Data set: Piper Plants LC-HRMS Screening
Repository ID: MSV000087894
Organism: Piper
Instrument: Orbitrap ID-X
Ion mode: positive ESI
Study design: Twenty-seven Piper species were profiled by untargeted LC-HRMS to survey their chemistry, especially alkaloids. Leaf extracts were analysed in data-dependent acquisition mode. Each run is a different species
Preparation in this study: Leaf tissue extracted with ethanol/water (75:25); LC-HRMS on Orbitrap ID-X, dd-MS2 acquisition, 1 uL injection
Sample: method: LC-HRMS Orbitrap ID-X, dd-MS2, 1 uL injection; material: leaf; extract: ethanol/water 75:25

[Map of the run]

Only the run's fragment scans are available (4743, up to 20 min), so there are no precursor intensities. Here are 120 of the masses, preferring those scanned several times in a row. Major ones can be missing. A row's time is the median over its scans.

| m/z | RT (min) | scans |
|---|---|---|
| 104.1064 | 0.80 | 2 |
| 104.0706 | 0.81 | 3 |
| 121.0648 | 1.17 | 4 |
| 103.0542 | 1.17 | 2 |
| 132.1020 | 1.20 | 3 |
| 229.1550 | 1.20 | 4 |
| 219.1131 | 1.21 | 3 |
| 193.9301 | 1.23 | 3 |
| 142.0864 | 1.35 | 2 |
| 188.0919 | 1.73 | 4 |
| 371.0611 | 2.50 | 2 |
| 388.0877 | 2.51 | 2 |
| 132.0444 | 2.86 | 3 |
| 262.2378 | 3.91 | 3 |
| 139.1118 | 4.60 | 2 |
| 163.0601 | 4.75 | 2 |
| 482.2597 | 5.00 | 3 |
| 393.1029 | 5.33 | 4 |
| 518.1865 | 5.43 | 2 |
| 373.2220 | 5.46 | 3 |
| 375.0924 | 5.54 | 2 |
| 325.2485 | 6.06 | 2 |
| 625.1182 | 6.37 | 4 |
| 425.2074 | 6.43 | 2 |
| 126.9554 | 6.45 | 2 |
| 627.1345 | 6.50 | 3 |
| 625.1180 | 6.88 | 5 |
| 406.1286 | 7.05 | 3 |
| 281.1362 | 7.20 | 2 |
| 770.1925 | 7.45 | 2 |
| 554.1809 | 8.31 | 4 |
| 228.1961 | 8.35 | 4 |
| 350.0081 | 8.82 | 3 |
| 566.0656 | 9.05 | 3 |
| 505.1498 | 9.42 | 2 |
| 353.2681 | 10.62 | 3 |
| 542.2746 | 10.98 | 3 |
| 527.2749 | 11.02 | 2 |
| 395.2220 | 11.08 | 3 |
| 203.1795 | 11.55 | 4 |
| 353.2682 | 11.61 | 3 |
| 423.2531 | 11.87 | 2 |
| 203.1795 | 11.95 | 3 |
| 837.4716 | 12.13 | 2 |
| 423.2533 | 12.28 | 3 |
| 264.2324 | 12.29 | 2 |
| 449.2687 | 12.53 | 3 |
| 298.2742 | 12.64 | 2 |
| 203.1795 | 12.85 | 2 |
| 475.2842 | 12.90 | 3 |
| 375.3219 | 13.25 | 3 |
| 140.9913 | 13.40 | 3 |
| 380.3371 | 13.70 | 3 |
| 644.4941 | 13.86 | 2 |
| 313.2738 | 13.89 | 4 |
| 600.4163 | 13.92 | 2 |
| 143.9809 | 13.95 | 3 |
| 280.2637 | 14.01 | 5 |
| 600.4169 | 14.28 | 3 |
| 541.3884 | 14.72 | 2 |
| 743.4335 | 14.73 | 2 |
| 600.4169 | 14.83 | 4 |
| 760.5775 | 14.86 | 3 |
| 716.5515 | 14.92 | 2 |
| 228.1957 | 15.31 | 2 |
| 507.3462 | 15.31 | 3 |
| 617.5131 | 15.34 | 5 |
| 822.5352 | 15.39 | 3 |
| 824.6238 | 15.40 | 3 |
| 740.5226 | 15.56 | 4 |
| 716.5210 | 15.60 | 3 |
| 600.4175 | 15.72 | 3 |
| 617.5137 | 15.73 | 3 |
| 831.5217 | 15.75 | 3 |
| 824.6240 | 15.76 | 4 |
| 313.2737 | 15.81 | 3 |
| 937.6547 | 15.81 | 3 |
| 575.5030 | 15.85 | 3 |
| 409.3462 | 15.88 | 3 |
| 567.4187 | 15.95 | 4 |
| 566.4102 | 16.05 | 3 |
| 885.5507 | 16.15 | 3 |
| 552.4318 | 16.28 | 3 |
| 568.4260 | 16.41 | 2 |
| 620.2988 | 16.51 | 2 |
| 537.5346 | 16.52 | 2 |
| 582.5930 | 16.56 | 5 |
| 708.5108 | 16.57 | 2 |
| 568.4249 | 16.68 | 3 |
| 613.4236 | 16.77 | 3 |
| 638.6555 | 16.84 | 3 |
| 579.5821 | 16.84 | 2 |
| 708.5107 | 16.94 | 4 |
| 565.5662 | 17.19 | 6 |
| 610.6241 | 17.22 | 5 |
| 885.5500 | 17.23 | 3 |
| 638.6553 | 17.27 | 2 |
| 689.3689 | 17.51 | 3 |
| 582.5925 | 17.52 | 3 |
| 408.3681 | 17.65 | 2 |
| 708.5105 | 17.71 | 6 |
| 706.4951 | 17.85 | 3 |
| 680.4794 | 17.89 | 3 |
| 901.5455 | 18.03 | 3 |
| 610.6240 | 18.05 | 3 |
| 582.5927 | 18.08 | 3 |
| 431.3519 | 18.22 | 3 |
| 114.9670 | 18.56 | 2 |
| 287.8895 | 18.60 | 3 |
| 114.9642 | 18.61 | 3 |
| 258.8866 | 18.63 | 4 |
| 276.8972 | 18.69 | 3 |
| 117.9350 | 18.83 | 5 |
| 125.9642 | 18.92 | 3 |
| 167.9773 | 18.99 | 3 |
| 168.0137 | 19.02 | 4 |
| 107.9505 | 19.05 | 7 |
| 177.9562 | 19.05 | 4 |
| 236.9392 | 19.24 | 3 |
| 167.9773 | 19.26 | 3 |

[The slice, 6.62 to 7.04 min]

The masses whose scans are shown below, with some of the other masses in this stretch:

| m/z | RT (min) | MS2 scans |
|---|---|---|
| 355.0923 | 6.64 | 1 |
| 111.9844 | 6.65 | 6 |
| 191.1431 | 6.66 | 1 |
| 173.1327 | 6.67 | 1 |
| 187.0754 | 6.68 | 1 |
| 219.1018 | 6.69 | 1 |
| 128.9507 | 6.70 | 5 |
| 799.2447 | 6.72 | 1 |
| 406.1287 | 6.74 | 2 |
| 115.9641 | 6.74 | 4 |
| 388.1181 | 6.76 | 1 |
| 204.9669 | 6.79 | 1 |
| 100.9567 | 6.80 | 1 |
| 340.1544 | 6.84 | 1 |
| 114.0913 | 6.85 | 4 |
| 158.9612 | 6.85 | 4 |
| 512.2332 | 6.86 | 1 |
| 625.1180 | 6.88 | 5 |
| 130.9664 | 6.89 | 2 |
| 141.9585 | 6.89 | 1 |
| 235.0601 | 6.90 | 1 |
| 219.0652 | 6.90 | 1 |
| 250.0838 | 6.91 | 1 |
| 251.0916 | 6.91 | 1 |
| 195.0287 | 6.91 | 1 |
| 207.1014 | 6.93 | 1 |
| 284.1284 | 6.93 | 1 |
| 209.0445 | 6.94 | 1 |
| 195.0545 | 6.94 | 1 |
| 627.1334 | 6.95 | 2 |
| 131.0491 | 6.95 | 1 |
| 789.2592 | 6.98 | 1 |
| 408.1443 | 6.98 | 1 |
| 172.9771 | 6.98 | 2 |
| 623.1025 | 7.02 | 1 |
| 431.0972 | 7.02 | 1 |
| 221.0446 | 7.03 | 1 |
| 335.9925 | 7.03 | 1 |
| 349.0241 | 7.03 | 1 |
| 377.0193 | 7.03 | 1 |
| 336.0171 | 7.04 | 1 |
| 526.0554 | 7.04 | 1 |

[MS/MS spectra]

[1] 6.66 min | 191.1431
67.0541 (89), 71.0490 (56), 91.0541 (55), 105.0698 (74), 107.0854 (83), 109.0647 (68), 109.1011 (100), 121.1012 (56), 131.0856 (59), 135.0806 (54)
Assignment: The ion is C13H19O+. Confidence 0.99.
Ranked candidates for C13H18O [M+H]+: 4-(2,6,6-trimethylcyclohex-2-en-1-ylidene)but-3-en-2-one, CC(=O)C=C=C1C(C)=CCCC1(C)C 0.23 | 4-(6,6-dimethyl-2-bicyclo[3.1.1]hept-2-enyl)but-3-en-2-one, CC(=O)C=CC1=CCC2CC1C2(C)C 0.15 | none of these 0.62
Peak formulas, by exact mass: 135.0806 C9H11O+ loss of C4H8 | 131.0856 C10H11+ loss of C3H8O | 121.1012 C9H13+ loss of C4H6O | 109.1011 C8H13+ loss of C5H6O | 109.0647 C7H9O+ loss of C6H10 | 107.0854 C8H11+ loss of C5H8O | 105.0698 C8H9+ loss of C5H10O | 91.0541 C7H7+ loss of C6H12O | 71.0490 C4H7O+ loss of C9H12 | 67.0541 C5H7+ loss of C8H12O

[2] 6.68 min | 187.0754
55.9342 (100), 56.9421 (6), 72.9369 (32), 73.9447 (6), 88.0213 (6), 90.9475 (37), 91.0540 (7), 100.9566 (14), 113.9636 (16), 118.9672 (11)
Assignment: Likely inorganic or metal-containing ion. Confidence 0.80.

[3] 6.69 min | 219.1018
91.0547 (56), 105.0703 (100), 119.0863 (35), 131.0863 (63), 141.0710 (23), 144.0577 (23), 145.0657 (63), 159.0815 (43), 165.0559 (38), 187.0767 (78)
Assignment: The ion is C13H15O3+. This scan alone may not settle the call.

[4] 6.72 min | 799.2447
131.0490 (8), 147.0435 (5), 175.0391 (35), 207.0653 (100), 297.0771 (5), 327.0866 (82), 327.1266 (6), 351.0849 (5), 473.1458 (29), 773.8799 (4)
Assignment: Likely formula C39H42O18 ([M+H]+, ion C39H43O18+). Confidence 0.97. Class: Flavonoids.
Ranked candidates for C39H42O18 [M+H]+: COc1cc(C=CC(=O)OCC2OC(c3c(OC)cc4oc(-c5ccc(O)cc5)cc(=O)c4c3O)C(OC3OC(C)C(O)C(O)C3O)C(O)C2O)cc(OC)c1O (in silico) 0.11 | none of these 0.89
Peak formulas, by exact mass: 351.0849 C20H15O6+ | 327.0866 C18H15O6+ | 207.0653 C11H11O4+ | 175.0391 C10H7O3+ | 147.0435 C9H7O2+ | 131.0490 C9H7O+

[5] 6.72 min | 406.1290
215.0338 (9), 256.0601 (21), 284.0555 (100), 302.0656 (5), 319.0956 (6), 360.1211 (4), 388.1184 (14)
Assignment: Tentative composition C23H20NO6+. Confidence 0.78.
Peak formulas, by exact mass: 388.1184 C23H18NO5+ loss of H2O | 319.0956 C20H15O4+ loss of C3H5NO2 | 302.0656 C15H12NO6+ loss of C8H8 | 284.0555 C15H10NO5+ loss of C8H10O | 256.0601 C14H10NO4+ loss of C9H10O2 | 215.0338 C12H7O4+ loss of C11H13NO2

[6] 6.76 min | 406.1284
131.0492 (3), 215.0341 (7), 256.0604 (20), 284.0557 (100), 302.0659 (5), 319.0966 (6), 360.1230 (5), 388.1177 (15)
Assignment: Tentative composition C23H20NO6+. Confidence 0.78.
Peak formulas, by exact mass: 388.1177 C23H18NO5+ loss of H2O | 360.1230 C22H18NO4+ loss of CH2O2 | 319.0966 C20H15O4+ loss of C3H5NO2 | 302.0659 C15H12NO6+ loss of C8H8 | 284.0557 C15H10NO5+ loss of C8H10O | 256.0604 C14H10NO4+ loss of C9H10O2 | 215.0341 C12H7O4+ loss of C11H13NO2

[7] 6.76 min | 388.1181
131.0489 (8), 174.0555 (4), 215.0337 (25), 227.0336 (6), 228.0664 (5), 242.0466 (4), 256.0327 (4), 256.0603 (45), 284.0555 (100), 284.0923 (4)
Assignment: Tentative composition C23H18NO5+. Another ion of the same compound would help confirm this. Confidence 0.74.
Peak formulas, by exact mass: 284.0923 C16H14NO4+ loss of C7H4O | 284.0555 C15H10NO5+ loss of C8H8 | 256.0603 C14H10NO4+ loss of C9H8O | 227.0336 C13H7O4+ loss of C10H11NO | 215.0337 C12H7O4+ loss of C11H11NO | 174.0555 C10H8NO2+ | 131.0489 C9H7O+

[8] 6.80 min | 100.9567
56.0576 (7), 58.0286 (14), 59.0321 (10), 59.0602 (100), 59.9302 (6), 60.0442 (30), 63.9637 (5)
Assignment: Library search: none. No formula scored well.

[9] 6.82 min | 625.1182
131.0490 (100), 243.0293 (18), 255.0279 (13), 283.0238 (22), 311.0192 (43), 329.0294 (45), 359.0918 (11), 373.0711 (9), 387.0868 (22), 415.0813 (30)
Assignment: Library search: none. Ranked ion formulas (unconfirmed): C30H25O15+ 0.85. If right, neutral C30H24O15, [M+H]+. If C30H25O15+: fragments: 415.0813 C24H15O7+, 387.0868 C23H15O6+, 373.0711 C22H13O6+, 359.0918 C22H15O5+, 329.0294 C16H9O8+, 243.0293 C13H7O5+, 131.0490 C9H7O+.

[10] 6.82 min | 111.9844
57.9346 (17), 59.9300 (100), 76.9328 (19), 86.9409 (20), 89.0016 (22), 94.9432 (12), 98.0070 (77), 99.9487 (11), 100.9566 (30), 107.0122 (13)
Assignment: Likely inorganic or metal-containing ion. Confidence 0.80.

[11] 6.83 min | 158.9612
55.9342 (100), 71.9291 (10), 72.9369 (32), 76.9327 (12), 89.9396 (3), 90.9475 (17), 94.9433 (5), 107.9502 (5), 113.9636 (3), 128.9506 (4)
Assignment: Likely inorganic or metal-containing ion. Confidence 0.80.

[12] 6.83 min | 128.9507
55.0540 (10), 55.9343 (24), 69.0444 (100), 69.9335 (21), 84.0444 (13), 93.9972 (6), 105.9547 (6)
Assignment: Tentative composition C2H3Cl2O2+. This spectrum alone may not be enough to confirm it. Much of the strong signal is not assigned to this ion.

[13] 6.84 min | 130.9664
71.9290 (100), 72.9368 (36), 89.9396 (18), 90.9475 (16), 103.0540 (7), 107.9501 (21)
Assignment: Likely inorganic or metal-containing ion. Confidence 0.80.

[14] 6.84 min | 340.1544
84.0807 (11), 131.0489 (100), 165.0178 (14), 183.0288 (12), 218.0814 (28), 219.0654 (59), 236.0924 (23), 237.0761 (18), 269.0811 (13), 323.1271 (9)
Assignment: The ion is C20H22NO4+. Confidence 1.00.
Peak formulas, by exact mass: 323.1271 C20H19O4+ loss of NH3 | 269.0811 C16H13O4+ loss of C4H9N | 219.0654 C12H11O4+ loss of C8H11N | 218.0814 C12H12NO3+ loss of C8H10O | 165.0178 C8H5O4+ loss of C12H17N | 131.0489 C9H7O+ | 84.0807 C5H10N+

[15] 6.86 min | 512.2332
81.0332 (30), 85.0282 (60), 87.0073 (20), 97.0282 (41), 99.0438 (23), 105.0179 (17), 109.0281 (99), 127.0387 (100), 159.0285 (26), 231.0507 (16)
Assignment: Likely formula C21H34O13 ([M+NH4]+, ion C21H38NO13+). Confidence 0.99.
Peak formulas, by exact mass: 159.0285 C6H7O5+ | 127.0387 C6H7O3+ | 109.0281 C6H5O2+ | 105.0179 C3H5O4+ | 99.0438 C5H7O2+ | 97.0282 C5H5O2+ | 87.0073 C3H3O3+ | 85.0282 C4H5O2+ | 81.0332 C5H5O+

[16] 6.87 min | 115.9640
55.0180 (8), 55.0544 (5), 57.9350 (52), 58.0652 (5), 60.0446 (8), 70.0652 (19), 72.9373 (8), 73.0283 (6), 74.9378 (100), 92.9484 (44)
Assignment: Reads as nickel adduct ion (NiC2H4NO+). Confidence 0.86.

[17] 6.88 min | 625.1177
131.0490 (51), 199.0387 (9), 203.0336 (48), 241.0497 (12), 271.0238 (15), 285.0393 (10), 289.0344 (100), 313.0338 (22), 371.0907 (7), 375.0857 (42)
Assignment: Tentative composition C30H25O15+. Confidence 0.57.
Peak formulas, by exact mass: 375.0857 C22H15O6+ | 371.0907 C23H15O5+ | 313.0338 C16H9O7+ | 289.0344 C14H9O7+ | 285.0393 C15H9O6+ | 241.0497 C14H9O4+ | 203.0336 C11H7O4+ | 199.0387 C12H7O3+ | 131.0490 C9H7O+

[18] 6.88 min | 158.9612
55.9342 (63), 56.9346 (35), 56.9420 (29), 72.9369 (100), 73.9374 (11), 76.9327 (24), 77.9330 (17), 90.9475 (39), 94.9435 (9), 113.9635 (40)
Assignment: Likely inorganic or metal-containing ion. Confidence 0.80.

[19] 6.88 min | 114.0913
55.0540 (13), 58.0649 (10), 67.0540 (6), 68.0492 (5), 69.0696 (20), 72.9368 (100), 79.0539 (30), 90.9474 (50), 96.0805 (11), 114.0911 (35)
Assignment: Likely formula C6H11NO ([M+H]+, ion C6H12NO+). Much of the strong signal is not assigned to this ion.

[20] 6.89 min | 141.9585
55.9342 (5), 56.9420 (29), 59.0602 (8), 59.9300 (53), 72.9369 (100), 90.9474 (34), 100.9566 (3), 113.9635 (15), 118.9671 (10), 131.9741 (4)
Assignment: Likely inorganic or metal-containing ion. Confidence 0.80.

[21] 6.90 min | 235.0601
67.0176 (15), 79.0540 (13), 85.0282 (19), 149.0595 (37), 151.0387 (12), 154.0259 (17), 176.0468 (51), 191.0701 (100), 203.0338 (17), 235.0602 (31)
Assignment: The ion is C12H11O5+. May be an in-source fragment. Confidence 0.99.
Peak formulas, by exact mass: 235.0602 C12H11O5+ precursor | 203.0338 C11H7O4+ loss of CH4O | 191.0701 C11H11O3+ loss of CO2 | 176.0468 C10H8O3+• | 154.0259 C7H6O4+• | 151.0387 C8H7O3+ loss of C4H4O2 | 149.0595 C9H9O2+ loss of C3H2O3 | 85.0282 C4H5O2+ loss of C8H6O3 | 79.0540 C6H7+ loss of C6H4O5 | 67.0176 C4H3O+ loss of C8H8O4

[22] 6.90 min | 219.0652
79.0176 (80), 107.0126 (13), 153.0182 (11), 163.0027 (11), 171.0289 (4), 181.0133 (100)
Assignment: Tentative composition C12H11O4+. Confidence 0.78.
Peak formulas, by exact mass: 153.0182 C7H5O4+ loss of C5H6 | 79.0176 C5H3O+ loss of C7H8O3

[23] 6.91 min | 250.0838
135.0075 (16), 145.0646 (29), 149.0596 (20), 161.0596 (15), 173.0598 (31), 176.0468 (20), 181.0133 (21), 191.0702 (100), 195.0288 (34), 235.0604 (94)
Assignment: Likely formula C14H13NO2 ([M+Na]+, ion C14H13NNaO2+). Confidence 0.79.
Peak formulas, by exact mass: 235.0604 C13H10NNaO2+• | 195.0288 C10H6NNaO2+• | 191.0702 C12H10NNa+• | 176.0468 C11H7NNa+ loss of C3H6O2 | 173.0598 C11H9O2+ loss of C3H4NNa | 161.0596 C10H9O2+ loss of C4H4NNa | 149.0596 C9H9O2+ loss of C5H4NNa | 145.0646 C10H9O+ loss of C4H4NNaO

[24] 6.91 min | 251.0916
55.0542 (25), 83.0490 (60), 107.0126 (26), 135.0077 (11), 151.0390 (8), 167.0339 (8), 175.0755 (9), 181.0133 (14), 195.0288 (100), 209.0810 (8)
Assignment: Likely formula C13H14O5 ([M+H]+, ion C13H15O5+). Confidence 0.95.
Ranked candidates for C13H14O5 [M+H]+: Cyclolanceaefolic acid methyl ester, COC(=O)c1cc(O)c2c(c1)C(=O)CC(C)(C)O2 0.14 | lanceaefolic acid methyl ester, COC(=O)c1cc(O)c(O)c(C(=O)C=C(C)C)c1 0.09 | COC(=O)c1cc(O)cc2c1C(=O)CC(C)(C)O2 0.08 | none of these 0.69
Peak formulas, by exact mass: 209.0810 C11H13O4+ loss of C2H2O | 195.0288 C9H7O5+ loss of C4H8 | 181.0133 C8H5O5+ loss of C5H10 | 175.0755 C11H11O2+ loss of C2H4O3 | 167.0339 C8H7O4+ loss of C5H8O | 151.0390 C8H7O3+ loss of C5H8O2 | 83.0490 C5H7O+ loss of C8H8O4 | 55.0542 C4H7+ loss of C9H8O5

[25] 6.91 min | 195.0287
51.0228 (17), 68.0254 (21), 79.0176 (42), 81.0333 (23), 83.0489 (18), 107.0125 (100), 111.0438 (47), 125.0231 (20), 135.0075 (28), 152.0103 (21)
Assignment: The ion is C9H7O5+. May be an in-source fragment. Confidence 1.00.
Peak formulas, by exact mass: 152.0103 C7H4O4+• | 125.0231 C6H5O3+ loss of C3H2O2 | 111.0438 C6H7O2+ loss of C3O3 | 81.0333 C5H5O+ loss of C4H2O4 | 79.0176 C5H3O+ loss of C4H4O4 | 51.0228 C4H3+ loss of C5H4O5

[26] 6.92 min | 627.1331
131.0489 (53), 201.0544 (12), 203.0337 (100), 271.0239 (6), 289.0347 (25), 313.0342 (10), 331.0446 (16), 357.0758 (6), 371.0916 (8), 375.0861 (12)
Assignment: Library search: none. Ranked ion formulas (unconfirmed): C30H27O15+ 0.39; C28H28NaO15+ 0.16.

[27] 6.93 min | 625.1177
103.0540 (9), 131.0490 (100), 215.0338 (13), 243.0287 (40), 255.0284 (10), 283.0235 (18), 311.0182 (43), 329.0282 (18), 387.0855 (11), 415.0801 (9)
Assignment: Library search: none. Ranked ion formulas (unconfirmed): C30H25O15+ 0.50. Low-mass fragments fit 103.0540 C8H7+.

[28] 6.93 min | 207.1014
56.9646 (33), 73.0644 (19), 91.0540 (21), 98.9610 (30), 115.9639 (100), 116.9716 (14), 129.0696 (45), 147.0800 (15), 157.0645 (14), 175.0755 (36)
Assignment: Tentative composition C12H15O3+. Much of the strong signal is not assigned to this ion.

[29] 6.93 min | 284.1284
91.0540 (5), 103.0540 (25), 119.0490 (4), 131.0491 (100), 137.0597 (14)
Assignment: The ion is C17H18NO3+. Confidence 1.00. Class: Cinnamic acids and derivatives.
Peak formulas, by exact mass: 137.0597 C8H9O2+ loss of C9H9NO | 131.0491 C9H7O+ loss of C8H11NO2 | 103.0540 C8H7+ loss of C9H11NO3 | 91.0540 C7H7+ loss of C10H11NO3

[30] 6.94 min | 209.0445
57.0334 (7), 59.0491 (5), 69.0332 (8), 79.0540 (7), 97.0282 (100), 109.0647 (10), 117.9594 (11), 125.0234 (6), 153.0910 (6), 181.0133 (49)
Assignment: The ion is C10H9O5+. Confidence 0.99.
Peak formulas, by exact mass: 181.0133 C8H5O5+ loss of C2H4 | 125.0234 C6H5O3+ loss of C4H4O2 | 109.0647 C7H9O+ loss of C3O4 | 97.0282 C5H5O2+ loss of C5H4O3 | 79.0540 C6H7+ loss of C4H2O5 | 69.0332 C4H5O+ loss of C6H4O4 | 57.0334 C3H5O+ loss of C7H4O4

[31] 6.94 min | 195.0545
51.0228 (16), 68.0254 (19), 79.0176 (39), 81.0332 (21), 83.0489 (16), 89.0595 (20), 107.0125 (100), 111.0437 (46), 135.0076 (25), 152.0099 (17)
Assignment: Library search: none. No formula scored well. Low-mass fragments fit 89.0595 C4H9O2+, 83.0489 C5H7O+, 79.0176 C5H3O+, 51.0228 C4H3+. Often a marker: 89.0595 (polyethylene glycol unit); isomers are possible.

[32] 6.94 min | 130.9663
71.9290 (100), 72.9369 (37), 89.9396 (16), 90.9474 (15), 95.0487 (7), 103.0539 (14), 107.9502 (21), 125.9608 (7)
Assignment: Likely inorganic or metal-containing ion. Confidence 0.80.

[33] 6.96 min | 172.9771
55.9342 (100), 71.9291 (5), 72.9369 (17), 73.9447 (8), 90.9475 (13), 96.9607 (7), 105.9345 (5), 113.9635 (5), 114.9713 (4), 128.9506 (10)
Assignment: Likely inorganic or metal-containing ion. Confidence 0.80.

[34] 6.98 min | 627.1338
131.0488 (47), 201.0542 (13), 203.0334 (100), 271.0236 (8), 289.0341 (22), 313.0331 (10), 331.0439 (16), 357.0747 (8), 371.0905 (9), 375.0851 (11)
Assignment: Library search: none. Ranked ion formulas (unconfirmed): C30H27O15+ 0.83. If right, neutral C30H26O15, [M+H]+. If C30H27O15+: peaks explained: 375.0851 C22H15O6+, 371.0905 C23H15O5+, 357.0747 C22H13O5+, 331.0439 C16H11O8+, 313.0331 C16H9O7+, 289.0341 C14H9O7+, 203.0334 C11H7O4+, 201.0542 C12H9O3+, 131.0488 C9H7O+.

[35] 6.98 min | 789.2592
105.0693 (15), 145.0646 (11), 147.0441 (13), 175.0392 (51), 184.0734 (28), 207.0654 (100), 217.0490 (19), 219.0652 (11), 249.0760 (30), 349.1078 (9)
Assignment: Tentative composition C38H45O18+. Confidence 0.58.
Peak formulas, by exact mass: 349.1078 C21H17O5+ | 249.0760 C13H13O5+ | 219.0652 C12H11O4+ | 217.0490 C12H9O4+ | 207.0654 C11H11O4+ | 175.0392 C10H7O3+ | 147.0441 C9H7O2+ | 145.0646 C10H9O+ | 105.0693 C8H9+

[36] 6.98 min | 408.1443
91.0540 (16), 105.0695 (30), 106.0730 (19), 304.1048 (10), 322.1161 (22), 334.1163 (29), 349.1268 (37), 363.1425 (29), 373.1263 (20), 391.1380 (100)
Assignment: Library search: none. No formula scored well. Low-mass fragments fit 105.0695 C8H9+, 91.0540 C7H7+. Often a marker: 91.0540 (benzyl or tropylium); isomers are possible.

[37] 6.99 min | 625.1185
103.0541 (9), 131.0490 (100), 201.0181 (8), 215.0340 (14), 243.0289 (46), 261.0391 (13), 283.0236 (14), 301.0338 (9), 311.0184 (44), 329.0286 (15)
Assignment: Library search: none. Ranked ion formulas (unconfirmed): C30H25O15+ 0.86. If right, neutral C30H24O15, [M+H]+. If C30H25O15+: assigned product ions: 329.0286 C16H9O8+, 301.0338 C15H9O7+, 261.0391 C13H9O6+, 243.0289 C13H7O5+, 215.0340 C12H7O4+, 131.0490 C9H7O+, 103.0541 C8H7+.

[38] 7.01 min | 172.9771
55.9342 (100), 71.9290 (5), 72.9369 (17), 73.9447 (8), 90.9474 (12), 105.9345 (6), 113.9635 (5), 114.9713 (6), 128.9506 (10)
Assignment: Likely inorganic or metal-containing ion. Confidence 0.80.

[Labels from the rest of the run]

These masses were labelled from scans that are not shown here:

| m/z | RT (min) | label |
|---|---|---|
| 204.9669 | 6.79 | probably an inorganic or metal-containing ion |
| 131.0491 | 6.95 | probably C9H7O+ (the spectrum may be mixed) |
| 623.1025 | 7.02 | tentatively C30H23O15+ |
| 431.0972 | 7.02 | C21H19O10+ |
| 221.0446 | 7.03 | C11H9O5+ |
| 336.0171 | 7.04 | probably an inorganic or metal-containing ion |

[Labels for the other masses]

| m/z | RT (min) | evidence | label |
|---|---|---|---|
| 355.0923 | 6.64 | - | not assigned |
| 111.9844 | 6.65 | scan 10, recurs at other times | probably an inorganic or metal-containing ion (perhaps background, or a peak's tail) |
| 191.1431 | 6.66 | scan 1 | C13H19O+ |
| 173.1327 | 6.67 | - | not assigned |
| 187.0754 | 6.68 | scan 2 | probably an inorganic or metal-containing ion |
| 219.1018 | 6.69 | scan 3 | probably C13H15O3+ |
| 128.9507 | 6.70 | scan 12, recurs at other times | tentatively C2H3Cl2O2+ (the spectrum may be mixed) (perhaps background, or a peak's tail) |
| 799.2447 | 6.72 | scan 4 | probably C39H42O18 [M+H]+ |
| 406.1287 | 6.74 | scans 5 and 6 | tentatively C23H20NO6+ |
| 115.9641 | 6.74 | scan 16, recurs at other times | probably a nickel adduct ion (perhaps background, or a peak's tail) |
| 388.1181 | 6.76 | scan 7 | tentatively C23H18NO5+ |
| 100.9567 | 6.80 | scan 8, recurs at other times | not assigned (perhaps background, or a peak's tail) |
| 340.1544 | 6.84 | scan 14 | C20H22NO4+ |
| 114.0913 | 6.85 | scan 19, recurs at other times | probably C6H11NO [M+H]+ (the spectrum may be mixed) (perhaps background, or a peak's tail) |
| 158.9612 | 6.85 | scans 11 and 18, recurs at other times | probably an inorganic or metal-containing ion (perhaps background, or a peak's tail) |
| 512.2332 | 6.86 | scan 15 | probably C21H34O13 [M+NH4]+ |
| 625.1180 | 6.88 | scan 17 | tentatively C30H25O15+ |
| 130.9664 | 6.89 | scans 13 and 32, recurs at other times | probably an inorganic or metal-containing ion (perhaps background, or a peak's tail) |
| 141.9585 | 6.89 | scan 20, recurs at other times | probably an inorganic or metal-containing ion (perhaps background, or a peak's tail) |
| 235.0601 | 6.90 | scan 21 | C12H11O5+ |
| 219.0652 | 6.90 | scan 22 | tentatively C12H11O4+ |
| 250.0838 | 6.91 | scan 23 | probably C14H13NO2 [M+Na]+ |
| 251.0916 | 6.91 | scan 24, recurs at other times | probably C13H14O5 [M+H]+ (perhaps background, or a peak's tail) |
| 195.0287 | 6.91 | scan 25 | C9H7O5+ |
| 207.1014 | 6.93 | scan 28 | tentatively C12H15O3+ (the spectrum may be mixed) |
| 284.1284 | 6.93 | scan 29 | C17H18NO3+ |
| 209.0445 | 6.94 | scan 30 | C10H9O5+ |
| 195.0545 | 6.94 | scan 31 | not assigned |
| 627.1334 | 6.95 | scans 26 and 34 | not assigned |
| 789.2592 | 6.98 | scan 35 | tentatively C38H45O18+ |
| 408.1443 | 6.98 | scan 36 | not assigned |
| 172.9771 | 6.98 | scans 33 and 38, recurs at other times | probably an inorganic or metal-containing ion (perhaps background, or a peak's tail) |
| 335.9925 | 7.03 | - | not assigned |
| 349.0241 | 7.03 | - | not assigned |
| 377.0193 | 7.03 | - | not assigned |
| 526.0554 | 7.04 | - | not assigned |